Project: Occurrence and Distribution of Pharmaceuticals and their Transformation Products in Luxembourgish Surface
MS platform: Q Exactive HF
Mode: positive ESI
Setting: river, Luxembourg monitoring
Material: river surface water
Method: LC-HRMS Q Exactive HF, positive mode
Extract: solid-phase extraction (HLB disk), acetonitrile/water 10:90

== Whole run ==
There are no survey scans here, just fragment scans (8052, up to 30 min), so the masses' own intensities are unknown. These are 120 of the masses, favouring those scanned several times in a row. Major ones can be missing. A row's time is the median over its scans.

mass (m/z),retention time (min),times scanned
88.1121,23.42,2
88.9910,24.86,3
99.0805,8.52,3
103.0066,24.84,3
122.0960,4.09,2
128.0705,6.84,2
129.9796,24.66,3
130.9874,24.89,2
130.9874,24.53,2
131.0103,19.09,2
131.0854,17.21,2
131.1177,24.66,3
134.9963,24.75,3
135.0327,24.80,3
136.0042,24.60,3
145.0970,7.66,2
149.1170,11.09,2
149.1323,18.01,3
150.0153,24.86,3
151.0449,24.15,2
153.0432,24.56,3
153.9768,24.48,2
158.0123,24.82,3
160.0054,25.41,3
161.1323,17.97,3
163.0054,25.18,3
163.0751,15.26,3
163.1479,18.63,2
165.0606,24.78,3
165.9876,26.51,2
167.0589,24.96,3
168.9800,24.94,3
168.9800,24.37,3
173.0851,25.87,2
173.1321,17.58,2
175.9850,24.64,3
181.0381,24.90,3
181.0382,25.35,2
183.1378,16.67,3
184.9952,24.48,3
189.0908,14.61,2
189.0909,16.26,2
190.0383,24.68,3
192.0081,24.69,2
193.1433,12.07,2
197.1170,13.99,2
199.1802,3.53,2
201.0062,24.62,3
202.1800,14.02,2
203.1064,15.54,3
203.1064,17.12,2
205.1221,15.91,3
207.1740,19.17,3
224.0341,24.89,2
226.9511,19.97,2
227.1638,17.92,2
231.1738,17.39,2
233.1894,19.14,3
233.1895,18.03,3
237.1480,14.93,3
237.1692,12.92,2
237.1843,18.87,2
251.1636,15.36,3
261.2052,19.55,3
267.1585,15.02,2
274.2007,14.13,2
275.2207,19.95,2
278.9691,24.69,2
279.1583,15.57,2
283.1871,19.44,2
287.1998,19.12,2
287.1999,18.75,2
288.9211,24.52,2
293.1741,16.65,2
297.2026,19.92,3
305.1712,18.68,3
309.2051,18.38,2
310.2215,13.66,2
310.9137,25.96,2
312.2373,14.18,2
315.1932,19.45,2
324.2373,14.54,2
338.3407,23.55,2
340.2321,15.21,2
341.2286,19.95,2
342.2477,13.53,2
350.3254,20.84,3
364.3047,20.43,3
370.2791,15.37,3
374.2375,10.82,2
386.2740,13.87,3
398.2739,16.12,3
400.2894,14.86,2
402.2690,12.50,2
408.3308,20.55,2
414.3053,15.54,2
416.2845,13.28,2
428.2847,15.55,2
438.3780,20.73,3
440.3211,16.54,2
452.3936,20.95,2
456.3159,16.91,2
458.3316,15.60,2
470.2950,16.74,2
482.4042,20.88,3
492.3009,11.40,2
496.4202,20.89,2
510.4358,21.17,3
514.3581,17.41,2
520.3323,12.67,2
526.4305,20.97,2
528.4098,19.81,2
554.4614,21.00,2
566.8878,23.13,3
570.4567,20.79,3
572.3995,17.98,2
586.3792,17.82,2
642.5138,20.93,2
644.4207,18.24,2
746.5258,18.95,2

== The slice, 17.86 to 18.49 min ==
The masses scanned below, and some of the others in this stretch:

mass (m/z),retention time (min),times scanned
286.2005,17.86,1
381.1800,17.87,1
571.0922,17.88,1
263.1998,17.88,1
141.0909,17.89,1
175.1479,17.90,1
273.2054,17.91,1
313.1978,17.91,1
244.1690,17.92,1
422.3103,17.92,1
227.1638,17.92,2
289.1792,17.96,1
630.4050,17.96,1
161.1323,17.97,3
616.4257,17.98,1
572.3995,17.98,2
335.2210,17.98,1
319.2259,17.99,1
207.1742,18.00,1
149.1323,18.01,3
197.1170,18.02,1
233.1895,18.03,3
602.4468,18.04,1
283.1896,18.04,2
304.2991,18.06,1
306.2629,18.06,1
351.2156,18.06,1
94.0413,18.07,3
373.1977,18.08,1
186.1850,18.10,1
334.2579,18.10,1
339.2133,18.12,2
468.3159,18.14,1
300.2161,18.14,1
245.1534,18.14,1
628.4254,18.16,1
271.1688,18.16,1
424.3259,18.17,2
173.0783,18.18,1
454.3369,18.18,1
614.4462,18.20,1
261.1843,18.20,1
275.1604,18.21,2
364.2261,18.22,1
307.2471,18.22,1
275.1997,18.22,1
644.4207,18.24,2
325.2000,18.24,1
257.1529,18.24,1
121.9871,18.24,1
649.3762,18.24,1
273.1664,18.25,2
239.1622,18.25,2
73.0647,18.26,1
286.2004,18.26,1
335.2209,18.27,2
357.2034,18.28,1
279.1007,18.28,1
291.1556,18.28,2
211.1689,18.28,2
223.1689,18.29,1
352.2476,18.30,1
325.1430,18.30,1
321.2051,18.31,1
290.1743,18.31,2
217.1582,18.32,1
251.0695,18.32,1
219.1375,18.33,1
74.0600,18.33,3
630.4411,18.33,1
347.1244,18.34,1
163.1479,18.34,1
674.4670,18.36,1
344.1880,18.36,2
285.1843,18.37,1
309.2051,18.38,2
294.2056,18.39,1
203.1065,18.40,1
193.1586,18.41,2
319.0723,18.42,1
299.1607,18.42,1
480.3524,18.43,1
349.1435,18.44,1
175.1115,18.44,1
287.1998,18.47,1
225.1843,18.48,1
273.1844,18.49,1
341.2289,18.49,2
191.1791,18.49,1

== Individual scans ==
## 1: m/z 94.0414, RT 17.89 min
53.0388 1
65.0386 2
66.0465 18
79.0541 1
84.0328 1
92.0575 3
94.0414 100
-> Mass differences fit CO to 66.0465. Low-mass fragments fit 65.0386 C5H5+, 53.0388 C4H5+. No formula scored well. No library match.

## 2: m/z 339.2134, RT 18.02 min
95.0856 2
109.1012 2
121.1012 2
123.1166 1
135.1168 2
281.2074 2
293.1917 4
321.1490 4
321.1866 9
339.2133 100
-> Low-mass fragments fit 135.1168 C10H15+, 123.1166 C9H15+, 121.1012 C9H13+, 109.1012 C8H13+, 95.0856 C7H11+. No formula scored well. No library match.

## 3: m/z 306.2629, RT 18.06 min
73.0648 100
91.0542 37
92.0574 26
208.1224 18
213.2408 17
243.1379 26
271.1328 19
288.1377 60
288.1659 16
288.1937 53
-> Tentative composition C16H36NO4+. A better scan would help confirm this.

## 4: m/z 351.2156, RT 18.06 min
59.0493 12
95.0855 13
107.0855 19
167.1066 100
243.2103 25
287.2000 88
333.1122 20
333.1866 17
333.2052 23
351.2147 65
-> The ion is C20H31O5+. Confidence 1.00.
Peak assignments: 59.0493 C3H7O+; 95.0855 C7H11+; 107.0855 C8H11+; 167.1066 C10H15O2+; 243.2103 C18H27+; 287.2000 C19H27O2+; 333.2052 C20H29O4+; 351.2147 precursor

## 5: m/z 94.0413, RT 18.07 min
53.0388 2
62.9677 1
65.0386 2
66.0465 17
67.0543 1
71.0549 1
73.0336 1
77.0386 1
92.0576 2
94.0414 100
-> Mass differences fit CO to 66.0465. Low-mass fragments fit 65.0386 C5H5+, 53.0388 C4H5+. No formula scored well. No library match.

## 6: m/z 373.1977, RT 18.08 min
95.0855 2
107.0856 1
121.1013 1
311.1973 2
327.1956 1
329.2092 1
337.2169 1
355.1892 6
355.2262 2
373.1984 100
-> Tentative composition C20H30NaO5+. Confidence 0.88.
Peak assignments: 95.0855 C7H11+; 107.0856 C8H11+; 121.1013 C9H13+; 311.1973 C19H28NaO2+; 329.2092 C19H30NaO3+; 355.1892 C20H28NaO4+; 373.1984 precursor

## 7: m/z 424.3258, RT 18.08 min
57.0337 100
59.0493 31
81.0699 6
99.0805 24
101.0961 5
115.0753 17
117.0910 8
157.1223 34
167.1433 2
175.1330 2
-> Tentatively C=CCOCC(C)OCC(C)OCC(C)OCC(C)OCC(C)OCC(C)O (C21H42O7, [M+NH4]+). Confidence 0.62.
Candidates for C21H42O7 [M+NH4]+, with the chance of each: C=CCOCC(C)OCC(C)OCC(C)OCC(C)OCC(C)OCC(C)O 0.62; C=CCOC(C)COC(C)COC(C)COC(C)COC(C)COC(C)CO (in silico) 0.03; not listed 0.35
Peak assignments: 57.0337 C3H5O+; 59.0493 C3H7O+; 81.0699 C6H9+; 99.0805 C6H11O+; 101.0961 C6H13O+; 115.0753 C6H11O2+; 117.0910 C6H13O2+; 157.1223 C9H17O2+

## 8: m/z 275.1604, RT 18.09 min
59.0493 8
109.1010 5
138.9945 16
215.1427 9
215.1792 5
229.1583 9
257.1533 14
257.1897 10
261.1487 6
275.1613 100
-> Low-mass fragments fit 109.1010 C8H13+, 59.0493 C3H7O+. No formula scored well. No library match.

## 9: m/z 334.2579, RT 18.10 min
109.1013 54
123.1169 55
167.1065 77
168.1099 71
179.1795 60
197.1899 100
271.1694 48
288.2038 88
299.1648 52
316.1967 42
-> Low-mass fragments fit 123.1169 C9H15+, 109.1013 C8H13+. No formula scored well. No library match.

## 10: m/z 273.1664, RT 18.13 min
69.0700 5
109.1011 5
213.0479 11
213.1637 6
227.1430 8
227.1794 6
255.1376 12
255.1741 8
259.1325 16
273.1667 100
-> Tentative composition C18H23O2+. What was isolated is the M+2 isotope of that ion. Confidence 0.79.

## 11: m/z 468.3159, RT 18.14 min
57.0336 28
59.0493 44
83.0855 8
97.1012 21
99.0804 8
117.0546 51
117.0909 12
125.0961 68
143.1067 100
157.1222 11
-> Ion C22H46NO9+, likely [M+NH4]+ of C22H42O9; structure open. Confidence 0.79.
Peak assignments: 57.0336 C3H5O+; 59.0493 C3H7O+; 83.0855 C6H11+; 97.1012 C7H13+; 99.0804 C6H11O+; 117.0546 C5H9O3+; 117.0909 C6H13O2+; 125.0961 C8H13O+; 143.1067 C8H15O2+; 157.1222 C9H17O2+

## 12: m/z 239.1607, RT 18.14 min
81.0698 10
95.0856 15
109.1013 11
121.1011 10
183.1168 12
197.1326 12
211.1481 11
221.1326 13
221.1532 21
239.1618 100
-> No formula scored well. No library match.

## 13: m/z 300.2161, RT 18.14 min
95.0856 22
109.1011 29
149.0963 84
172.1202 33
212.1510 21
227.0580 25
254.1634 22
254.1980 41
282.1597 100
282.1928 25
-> The ion is C16H30NO4+. A better scan would help confirm this.

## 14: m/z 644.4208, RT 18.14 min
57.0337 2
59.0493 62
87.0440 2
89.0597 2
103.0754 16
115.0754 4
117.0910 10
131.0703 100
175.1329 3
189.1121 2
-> Ion C30H62NO13+, likely [M+NH4]+ of C30H58O13; structure open. Confidence 0.89.
Peak assignments: 59.0493 C3H7O+; 103.0754 C5H11O2+; 115.0754 C6H11O2+; 117.0910 C6H13O2+; 131.0703 C6H11O3+

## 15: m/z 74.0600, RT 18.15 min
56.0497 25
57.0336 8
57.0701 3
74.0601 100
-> Ion C3H8NO+, likely [M+H]+ of C3H7NO; structure open. Confidence 0.92.
Candidates for C3H7NO [M+H]+, with the chance of each: Aminoacetone, CC(=O)CN 0.32; not listed 0.68
Peak assignments: 56.0497 C3H6N+; 57.0336 C3H5O+; 74.0601 precursor

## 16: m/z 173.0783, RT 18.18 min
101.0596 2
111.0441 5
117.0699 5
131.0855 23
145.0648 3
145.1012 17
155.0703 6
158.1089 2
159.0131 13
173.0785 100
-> Tentative composition C6H14NaO4+. This ion alone may not settle the call.

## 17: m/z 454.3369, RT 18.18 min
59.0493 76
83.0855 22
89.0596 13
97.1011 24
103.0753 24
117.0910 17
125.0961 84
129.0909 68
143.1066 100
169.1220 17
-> Ion C22H48NO8+, likely [M+NH4]+ of C22H44O8; structure open. Confidence 0.94.
Peak assignments: 59.0493 C3H7O+; 83.0855 C6H11+; 89.0596 C4H9O2+; 97.1011 C7H13+; 103.0753 C5H11O2+; 117.0910 C6H13O2+; 125.0961 C8H13O+; 129.0909 C7H13O2+; 143.1066 C8H15O2+; 169.1220 C10H17O2+

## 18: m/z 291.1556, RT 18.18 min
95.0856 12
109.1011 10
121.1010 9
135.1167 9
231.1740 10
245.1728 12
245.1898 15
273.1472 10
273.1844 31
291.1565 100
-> Ion C15H24NaO4+, likely [M+Na]+ of C15H24O4; structure open. A better scan would help confirm this. Confidence 0.88.
Peak assignments: 95.0856 C7H11+; 109.1011 C8H13+; 121.1010 C9H13+; 135.1167 C10H15+; 273.1472 C15H22NaO3+; 291.1565 precursor

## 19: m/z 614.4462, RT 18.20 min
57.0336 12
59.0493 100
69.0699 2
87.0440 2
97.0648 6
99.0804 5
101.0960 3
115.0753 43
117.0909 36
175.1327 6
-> Ion C30H64NO11+, likely [M+NH4]+ of C30H60O11; structure open. Confidence 0.96.
Candidates for C30H60O11 [M+NH4]+, with the chance of each: CC(O)COC(C)COC(C)COC(C)COC(C)COC(C)COC(C)COC(C)COC(C)COCC1CO1 (in silico) 0.16; CC(CO)OCC(C)OCC(C)OCC(C)OCC(C)OCC(C)OCC(C)OCC(C)OCC(C)OCC1CO1 (in silico) 0.06; not listed 0.78
Peak assignments: 57.0336 C3H5O+; 59.0493 C3H7O+; 97.0648 C6H9O+; 99.0804 C6H11O+; 115.0753 C6H11O2+; 117.0909 C6H13O2+; 175.1327 C9H19O3+

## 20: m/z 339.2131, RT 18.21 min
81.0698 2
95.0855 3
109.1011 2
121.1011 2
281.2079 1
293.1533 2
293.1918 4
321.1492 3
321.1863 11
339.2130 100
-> Low-mass fragments fit 121.1011 C9H13+, 109.1011 C8H13+, 95.0855 C7H11+, 81.0698 C6H9+. No formula scored well. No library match.

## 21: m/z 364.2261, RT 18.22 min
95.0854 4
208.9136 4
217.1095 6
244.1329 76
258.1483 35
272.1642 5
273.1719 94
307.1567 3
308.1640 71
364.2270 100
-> Ion C24H30NO2+, likely [M+H]+ of C24H29NO2; structure open. Confidence 0.75.
Peak assignments: 244.1329 C15H18NO2+; 258.1483 C16H20NO2+; 272.1642 C17H22NO2+; 273.1719 C17H23NO2+•; 308.1640 C20H22NO2+; 364.2270 precursor

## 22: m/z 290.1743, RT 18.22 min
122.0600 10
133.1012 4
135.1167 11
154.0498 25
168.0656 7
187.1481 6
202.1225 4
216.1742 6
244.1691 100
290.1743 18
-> The ion is C17H24NO3+. Confidence 1.00.
Peak assignments: 122.0600 C7H8NO+; 135.1167 C10H15+; 154.0498 C7H8NO3+; 168.0656 C8H10NO3+; 187.1481 C14H19+; 202.1225 C13H16NO+; 216.1742 C15H22N+; 244.1691 C16H22NO+; 290.1743 precursor

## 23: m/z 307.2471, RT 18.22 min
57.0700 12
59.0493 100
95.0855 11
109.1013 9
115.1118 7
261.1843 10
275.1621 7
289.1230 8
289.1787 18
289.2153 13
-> Ion C16H35O5+, likely [M+H]+ of C16H34O5; structure open. Confidence 0.80.
Candidates for C16H34O5 [M+H]+, with the chance of each: 3-[3-[3-(3-butoxypropoxy)propoxy]propoxy]propan-1-ol, CCCCOCCCOCCCOCCCOCCCO 0.38; 2-[2-[2-(2-butoxypropoxy)propoxy]propoxy]propan-1-ol, CCCCOC(C)COC(C)COC(C)COC(C)CO 0.13; not listed 0.49
Peak assignments: 57.0700 C4H9+; 59.0493 C3H7O+; 95.0855 C7H11+; 109.1013 C8H13+; 115.1118 C7H15O+

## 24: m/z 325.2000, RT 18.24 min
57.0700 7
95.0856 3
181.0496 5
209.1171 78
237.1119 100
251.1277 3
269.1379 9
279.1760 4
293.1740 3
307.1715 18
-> Ion C18H29O5+, likely [M+H]+ of C18H28O5; structure open. A better scan would help confirm this. Confidence 0.73.
Peak assignments: 57.0700 C4H9+; 181.0496 C9H9O4+; 209.1171 C12H17O3+; 237.1119 C13H17O4+; 269.1379 C14H21O5+

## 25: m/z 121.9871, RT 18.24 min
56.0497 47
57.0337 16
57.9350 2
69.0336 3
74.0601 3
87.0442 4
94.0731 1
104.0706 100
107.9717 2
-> Reads as inorganic or metal-containing ion. A better scan would help confirm this. Confidence 0.78.

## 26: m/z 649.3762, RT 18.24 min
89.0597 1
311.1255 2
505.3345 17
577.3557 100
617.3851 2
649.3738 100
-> Comes out with scan 14, and the two masses fit one molecule, C30H58O13, as [M+NH4]+ there and [M+Na]+ here. That would make the ion C30H58NaO13+.
Peak assignments: 505.3345 C24H50NaO9+; 649.3738 precursor

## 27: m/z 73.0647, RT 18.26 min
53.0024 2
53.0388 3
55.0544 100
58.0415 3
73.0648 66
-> Ion C4H9O+, likely [M+H]+ of C4H8O; structure open. Confidence 0.95. Class: Organooxygen compounds.
Candidates for C4H8O [M+H]+, with the chance of each: Butanone, CCC(C)=O 0.47; 2-methylpropanal, CC(C)C=O 0.11; not listed 0.42
Peak assignments: 55.0544 C4H7+; 73.0648 precursor

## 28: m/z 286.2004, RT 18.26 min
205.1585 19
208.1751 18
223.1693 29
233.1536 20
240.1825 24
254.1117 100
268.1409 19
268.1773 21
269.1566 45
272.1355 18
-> Comes out with scan 18, and together they fit one molecule, C15H24O4, as [M+Na]+ there and [M+NH4]+ here. The ion is then C15H28NO4+.

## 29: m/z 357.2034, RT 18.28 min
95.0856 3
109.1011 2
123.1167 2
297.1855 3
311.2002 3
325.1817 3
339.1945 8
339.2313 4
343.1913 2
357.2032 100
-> Ion C20H30NaO4+, likely [M+Na]+ of C20H30O4; structure open. Confidence 0.82.
Peak assignments: 95.0856 C7H11+; 109.1011 C8H13+; 123.1167 C9H15+; 297.1855 C20H25O2+; 339.1945 C20H28NaO3+; 357.2032 precursor

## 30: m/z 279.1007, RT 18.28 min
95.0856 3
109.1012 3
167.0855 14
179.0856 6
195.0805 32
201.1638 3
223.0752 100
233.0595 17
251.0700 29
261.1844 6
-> Ion C18H15O3+, likely [M+H]+ of C18H14O3; structure open. Confidence 0.81.
Candidates, with the chance of each: 2-ethoxy-3-phenylnaphthalene-1,4-dione, CCOC1=C(c2ccccc2)C(=O)c2ccccc2C1=O as [M+H]+ 0.49; 2-ethoxy-6-phenylnaphthalene-1,4-dione, CCOC1=CC(=O)c2cc(-c3ccccc3)ccc2C1=O as [M+H]+ 0.07; ethyl 2-[3-(2-hydroxyphenyl)prop-2-enoyl]benzoate, CCOC(=O)c1ccccc1C(=O)C=Cc1ccccc1O as [M+H-H2O]+ 0.04; CCOC1=C(c2ccccc2)C(=O)C(=O)c2ccccc21 as [M+H]+ (in silico) 0.03; not listed 0.37
Peak assignments: 167.0855 C13H11+; 179.0856 C14H11+; 195.0805 C14H11O+; 223.0752 C15H11O2+; 233.0595 C16H9O2+; 251.0700 C16H11O3+

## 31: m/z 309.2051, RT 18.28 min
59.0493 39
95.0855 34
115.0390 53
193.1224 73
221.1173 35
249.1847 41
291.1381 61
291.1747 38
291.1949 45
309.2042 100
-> Tentative composition C18H29O4+. Confidence 0.87.
Peak assignments: 59.0493 C3H7O+; 95.0855 C7H11+; 115.0390 C5H7O3+; 193.1224 C12H17O2+; 221.1173 C13H17O3+; 249.1847 C16H25O2+; 291.1949 C18H27O3+; 309.2042 precursor

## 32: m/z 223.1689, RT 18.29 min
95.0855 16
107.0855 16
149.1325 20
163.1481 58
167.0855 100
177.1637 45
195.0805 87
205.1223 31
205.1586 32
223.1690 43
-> Tentative composition C14H23O2+. Confidence 0.68.
Peak assignments: 95.0855 C7H11+; 107.0855 C8H11+; 149.1325 C11H17+; 163.1481 C12H19+; 177.1637 C13H21+; 205.1586 C14H21O+; 223.1690 precursor

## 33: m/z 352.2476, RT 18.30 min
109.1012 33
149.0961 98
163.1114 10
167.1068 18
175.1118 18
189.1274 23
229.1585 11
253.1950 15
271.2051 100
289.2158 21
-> Comes out with scan 29, and the two masses fit one molecule, C20H30O4, as [M+Na]+ there and [M+NH4]+ here. The ion is then C20H34NO4+.
Peak assignments: 109.1012 C8H13+; 149.0961 C10H13O+; 163.1114 C11H15O+; 167.1068 C10H15O2+; 175.1118 C12H15O+; 189.1274 C13H17O+; 253.1950 C19H25+; 271.2051 C19H27O+; 289.2158 C19H29O2+

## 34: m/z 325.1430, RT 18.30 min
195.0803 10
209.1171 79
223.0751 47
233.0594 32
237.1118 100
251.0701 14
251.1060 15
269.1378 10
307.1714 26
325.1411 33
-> Likely calcium adduct ion: CaC14H25N2O4+. Confidence 0.59.

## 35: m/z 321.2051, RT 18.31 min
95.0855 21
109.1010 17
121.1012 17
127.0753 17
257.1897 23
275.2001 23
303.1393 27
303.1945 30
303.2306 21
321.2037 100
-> Mass differences fit H2O to 303.1945, CH2O2 to 275.2001, CH2O2 + H2O to 257.1897. Low-mass fragments fit 127.0753 C7H11O2+, 121.1012 C9H13+, 109.1010 C8H13+, 95.0855 C7H11+. No formula scored well. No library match.

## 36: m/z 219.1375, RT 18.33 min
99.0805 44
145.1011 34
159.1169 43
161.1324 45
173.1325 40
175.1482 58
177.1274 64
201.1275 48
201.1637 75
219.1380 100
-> The ion is C14H19O2+. Confidence 1.00.
Peak assignments: 99.0805 C6H11O+; 145.1011 C11H13+; 159.1169 C12H15+; 161.1324 C12H17+; 173.1325 C13H17+; 175.1482 C13H19+; 177.1274 C12H17O+; 201.1275 C14H17O+; 219.1380 precursor

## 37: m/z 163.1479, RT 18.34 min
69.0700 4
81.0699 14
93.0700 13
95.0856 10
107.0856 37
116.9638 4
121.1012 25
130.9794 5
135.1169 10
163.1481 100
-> The ion is C12H19+. Confidence 1.00.
Peak assignments: 69.0700 C5H9+; 81.0699 C6H9+; 93.0700 C7H9+; 95.0856 C7H11+; 107.0856 C8H11+; 121.1012 C9H13+; 135.1169 C10H15+; 163.1481 precursor

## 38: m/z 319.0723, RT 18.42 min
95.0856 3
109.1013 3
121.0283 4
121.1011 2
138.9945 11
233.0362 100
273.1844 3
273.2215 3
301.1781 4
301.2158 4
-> Best structure, with high confidence: Fenofibric acid, CC(C)(Oc1ccc(C(=O)c2ccc(Cl)cc2)cc1)C(=O)O (C17H15ClO4, [M+H]+). Confidence 0.92. Class: Benzene and substituted derivatives.
Candidates for C17H15ClO4 [M+H]+, with the chance of each: Fenofibric acid, CC(C)(Oc1ccc(C(=O)c2ccc(Cl)cc2)cc1)C(=O)O 0.92; not listed 0.08
Peak assignments: 138.9945 C7H4ClO+ (piece *C(=O)c1ccc(Cl)cc1); 233.0362 C13H10ClO2+ (piece *Oc1ccc(C(=O)c2ccc(Cl)cc2)cc1)

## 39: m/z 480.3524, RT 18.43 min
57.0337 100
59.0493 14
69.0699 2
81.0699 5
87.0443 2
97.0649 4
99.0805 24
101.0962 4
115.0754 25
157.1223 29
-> Ion C24H50NO8+, likely [M+NH4]+ of C24H46O8; structure open. Confidence 0.96.
Peak assignments: 57.0337 C3H5O+; 59.0493 C3H7O+; 81.0699 C6H9+; 97.0649 C6H9O+; 99.0805 C6H11O+; 115.0754 C6H11O2+; 157.1223 C9H17O2+

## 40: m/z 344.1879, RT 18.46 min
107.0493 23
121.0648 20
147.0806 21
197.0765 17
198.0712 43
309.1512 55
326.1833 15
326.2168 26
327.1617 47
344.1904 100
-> Mass differences fit NH3 to 327.1617, H2O + NH3 to 309.1512. Low-mass fragments fit 121.0648 C8H9O+, 107.0493 C7H7O+. Ranked ion formulas (unconfirmed): C17H30NO4S+ 0.26. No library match.

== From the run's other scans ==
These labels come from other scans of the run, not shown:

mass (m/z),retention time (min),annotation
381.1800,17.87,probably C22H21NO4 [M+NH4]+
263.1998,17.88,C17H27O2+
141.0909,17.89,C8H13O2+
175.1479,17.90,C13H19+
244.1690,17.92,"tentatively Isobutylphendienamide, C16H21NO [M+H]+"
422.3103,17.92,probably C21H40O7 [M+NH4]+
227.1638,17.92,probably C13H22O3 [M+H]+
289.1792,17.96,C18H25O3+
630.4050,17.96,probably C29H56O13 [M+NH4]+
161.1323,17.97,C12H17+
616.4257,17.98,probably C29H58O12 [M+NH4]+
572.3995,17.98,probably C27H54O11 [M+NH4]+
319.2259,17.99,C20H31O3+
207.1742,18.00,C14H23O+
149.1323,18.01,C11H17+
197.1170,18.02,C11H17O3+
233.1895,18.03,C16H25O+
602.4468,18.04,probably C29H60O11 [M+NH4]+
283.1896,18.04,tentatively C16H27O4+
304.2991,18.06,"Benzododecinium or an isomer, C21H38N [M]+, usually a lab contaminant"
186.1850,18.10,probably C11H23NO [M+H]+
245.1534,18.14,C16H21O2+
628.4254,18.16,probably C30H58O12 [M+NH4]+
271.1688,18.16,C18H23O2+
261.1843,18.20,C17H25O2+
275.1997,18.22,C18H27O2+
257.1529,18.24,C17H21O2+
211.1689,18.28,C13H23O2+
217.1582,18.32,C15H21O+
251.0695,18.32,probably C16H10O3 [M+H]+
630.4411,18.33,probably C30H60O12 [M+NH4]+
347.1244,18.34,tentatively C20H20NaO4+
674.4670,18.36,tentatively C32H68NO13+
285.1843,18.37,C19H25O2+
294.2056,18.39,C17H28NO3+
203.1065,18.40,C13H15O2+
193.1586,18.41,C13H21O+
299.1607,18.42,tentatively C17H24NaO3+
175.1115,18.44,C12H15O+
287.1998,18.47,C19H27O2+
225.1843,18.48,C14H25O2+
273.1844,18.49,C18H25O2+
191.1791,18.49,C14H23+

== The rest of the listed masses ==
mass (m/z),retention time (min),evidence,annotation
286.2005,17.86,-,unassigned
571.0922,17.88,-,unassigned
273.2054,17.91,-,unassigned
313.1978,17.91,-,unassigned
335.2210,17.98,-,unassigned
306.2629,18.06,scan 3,tentatively C16H36NO4+
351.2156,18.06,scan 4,C20H31O5+
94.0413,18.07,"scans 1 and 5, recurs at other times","unassigned (perhaps background, or a peak's tail)"
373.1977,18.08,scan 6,tentatively C20H30NaO5+
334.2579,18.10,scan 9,unassigned
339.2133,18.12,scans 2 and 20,unassigned
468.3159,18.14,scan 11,probably C22H42O9 [M+NH4]+
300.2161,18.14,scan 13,probably C16H30NO4+
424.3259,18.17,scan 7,"tentatively C=CCOCC(C)OCC(C)OCC(C)OCC(C)OCC(C)OCC(C)O, C21H42O7 [M+NH4]+, usually a lab contaminant"
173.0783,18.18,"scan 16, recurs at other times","tentatively C6H14NaO4+ (perhaps background, or a peak's tail)"
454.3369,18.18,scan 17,probably C22H44O8 [M+NH4]+
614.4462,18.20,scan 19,probably C30H60O11 [M+NH4]+
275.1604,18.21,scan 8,unassigned
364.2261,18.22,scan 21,probably C24H29NO2 [M+H]+
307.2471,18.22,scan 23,probably C16H34O5 [M+H]+
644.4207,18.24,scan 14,probably C30H58O13 [M+NH4]+
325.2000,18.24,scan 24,probably C18H28O5 [M+H]+
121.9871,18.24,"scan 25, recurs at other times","probably an inorganic or metal-containing ion (perhaps background, or a peak's tail)"
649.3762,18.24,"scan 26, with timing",probably [M+Na]+ of the molecule that gives 644.4207 (C30H58O13)
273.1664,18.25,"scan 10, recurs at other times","perhaps an isotope peak of C18H23O2+ (perhaps background, or a peak's tail)"
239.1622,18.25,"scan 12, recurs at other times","unassigned (perhaps background, or a peak's tail)"
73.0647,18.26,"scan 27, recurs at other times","probably C4H8O [M+H]+ (perhaps background, or a peak's tail)"
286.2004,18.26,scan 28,probably C15H24O4 [M+NH4]+
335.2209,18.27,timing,probably [M+H]+ of the molecule that gives 352.2476 (C20H30O4)
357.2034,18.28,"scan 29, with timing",probably [M+Na]+ of the molecule that gives 352.2476 (C20H30O4)
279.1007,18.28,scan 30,probably C18H14O3 [M+H]+
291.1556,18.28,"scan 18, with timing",probably [M+Na]+ of the molecule that gives 286.2004 (C15H24O4)
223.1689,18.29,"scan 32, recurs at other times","tentatively C14H23O2+ (perhaps background, or a peak's tail)"
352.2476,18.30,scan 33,probably C20H30O4 [M+NH4]+
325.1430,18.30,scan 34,probably a calcium adduct ion
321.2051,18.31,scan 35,unassigned
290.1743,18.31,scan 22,C17H24NO3+
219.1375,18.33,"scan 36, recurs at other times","C14H19O2+ (perhaps background, or a peak's tail)"
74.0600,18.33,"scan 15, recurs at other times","probably C3H7NO [M+H]+ (perhaps background, or a peak's tail)"
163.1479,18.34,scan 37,C12H19+
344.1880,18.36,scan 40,unassigned
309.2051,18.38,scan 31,tentatively C18H29O4+
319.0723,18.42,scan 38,"Fenofibric acid, C17H15ClO4 [M+H]+"
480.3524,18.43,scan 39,probably C24H46O8 [M+NH4]+
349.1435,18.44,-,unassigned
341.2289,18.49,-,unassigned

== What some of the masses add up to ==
- At 18.24 min, 2 masses probably come from one molecule, C30H58O13: 644.4207 [M+NH4]+ and 649.3762 [M+Na]+.
- At 18.26 min, 2 masses probably come from one molecule, C15H24O4: 286.2004 [M+NH4]+ and 291.1556 [M+Na]+.
- At 18.30 min, 3 masses probably come from one molecule, C20H30O4: 352.2476 [M+NH4]+, 335.2209 [M+H]+ and 357.2034 [M+Na]+.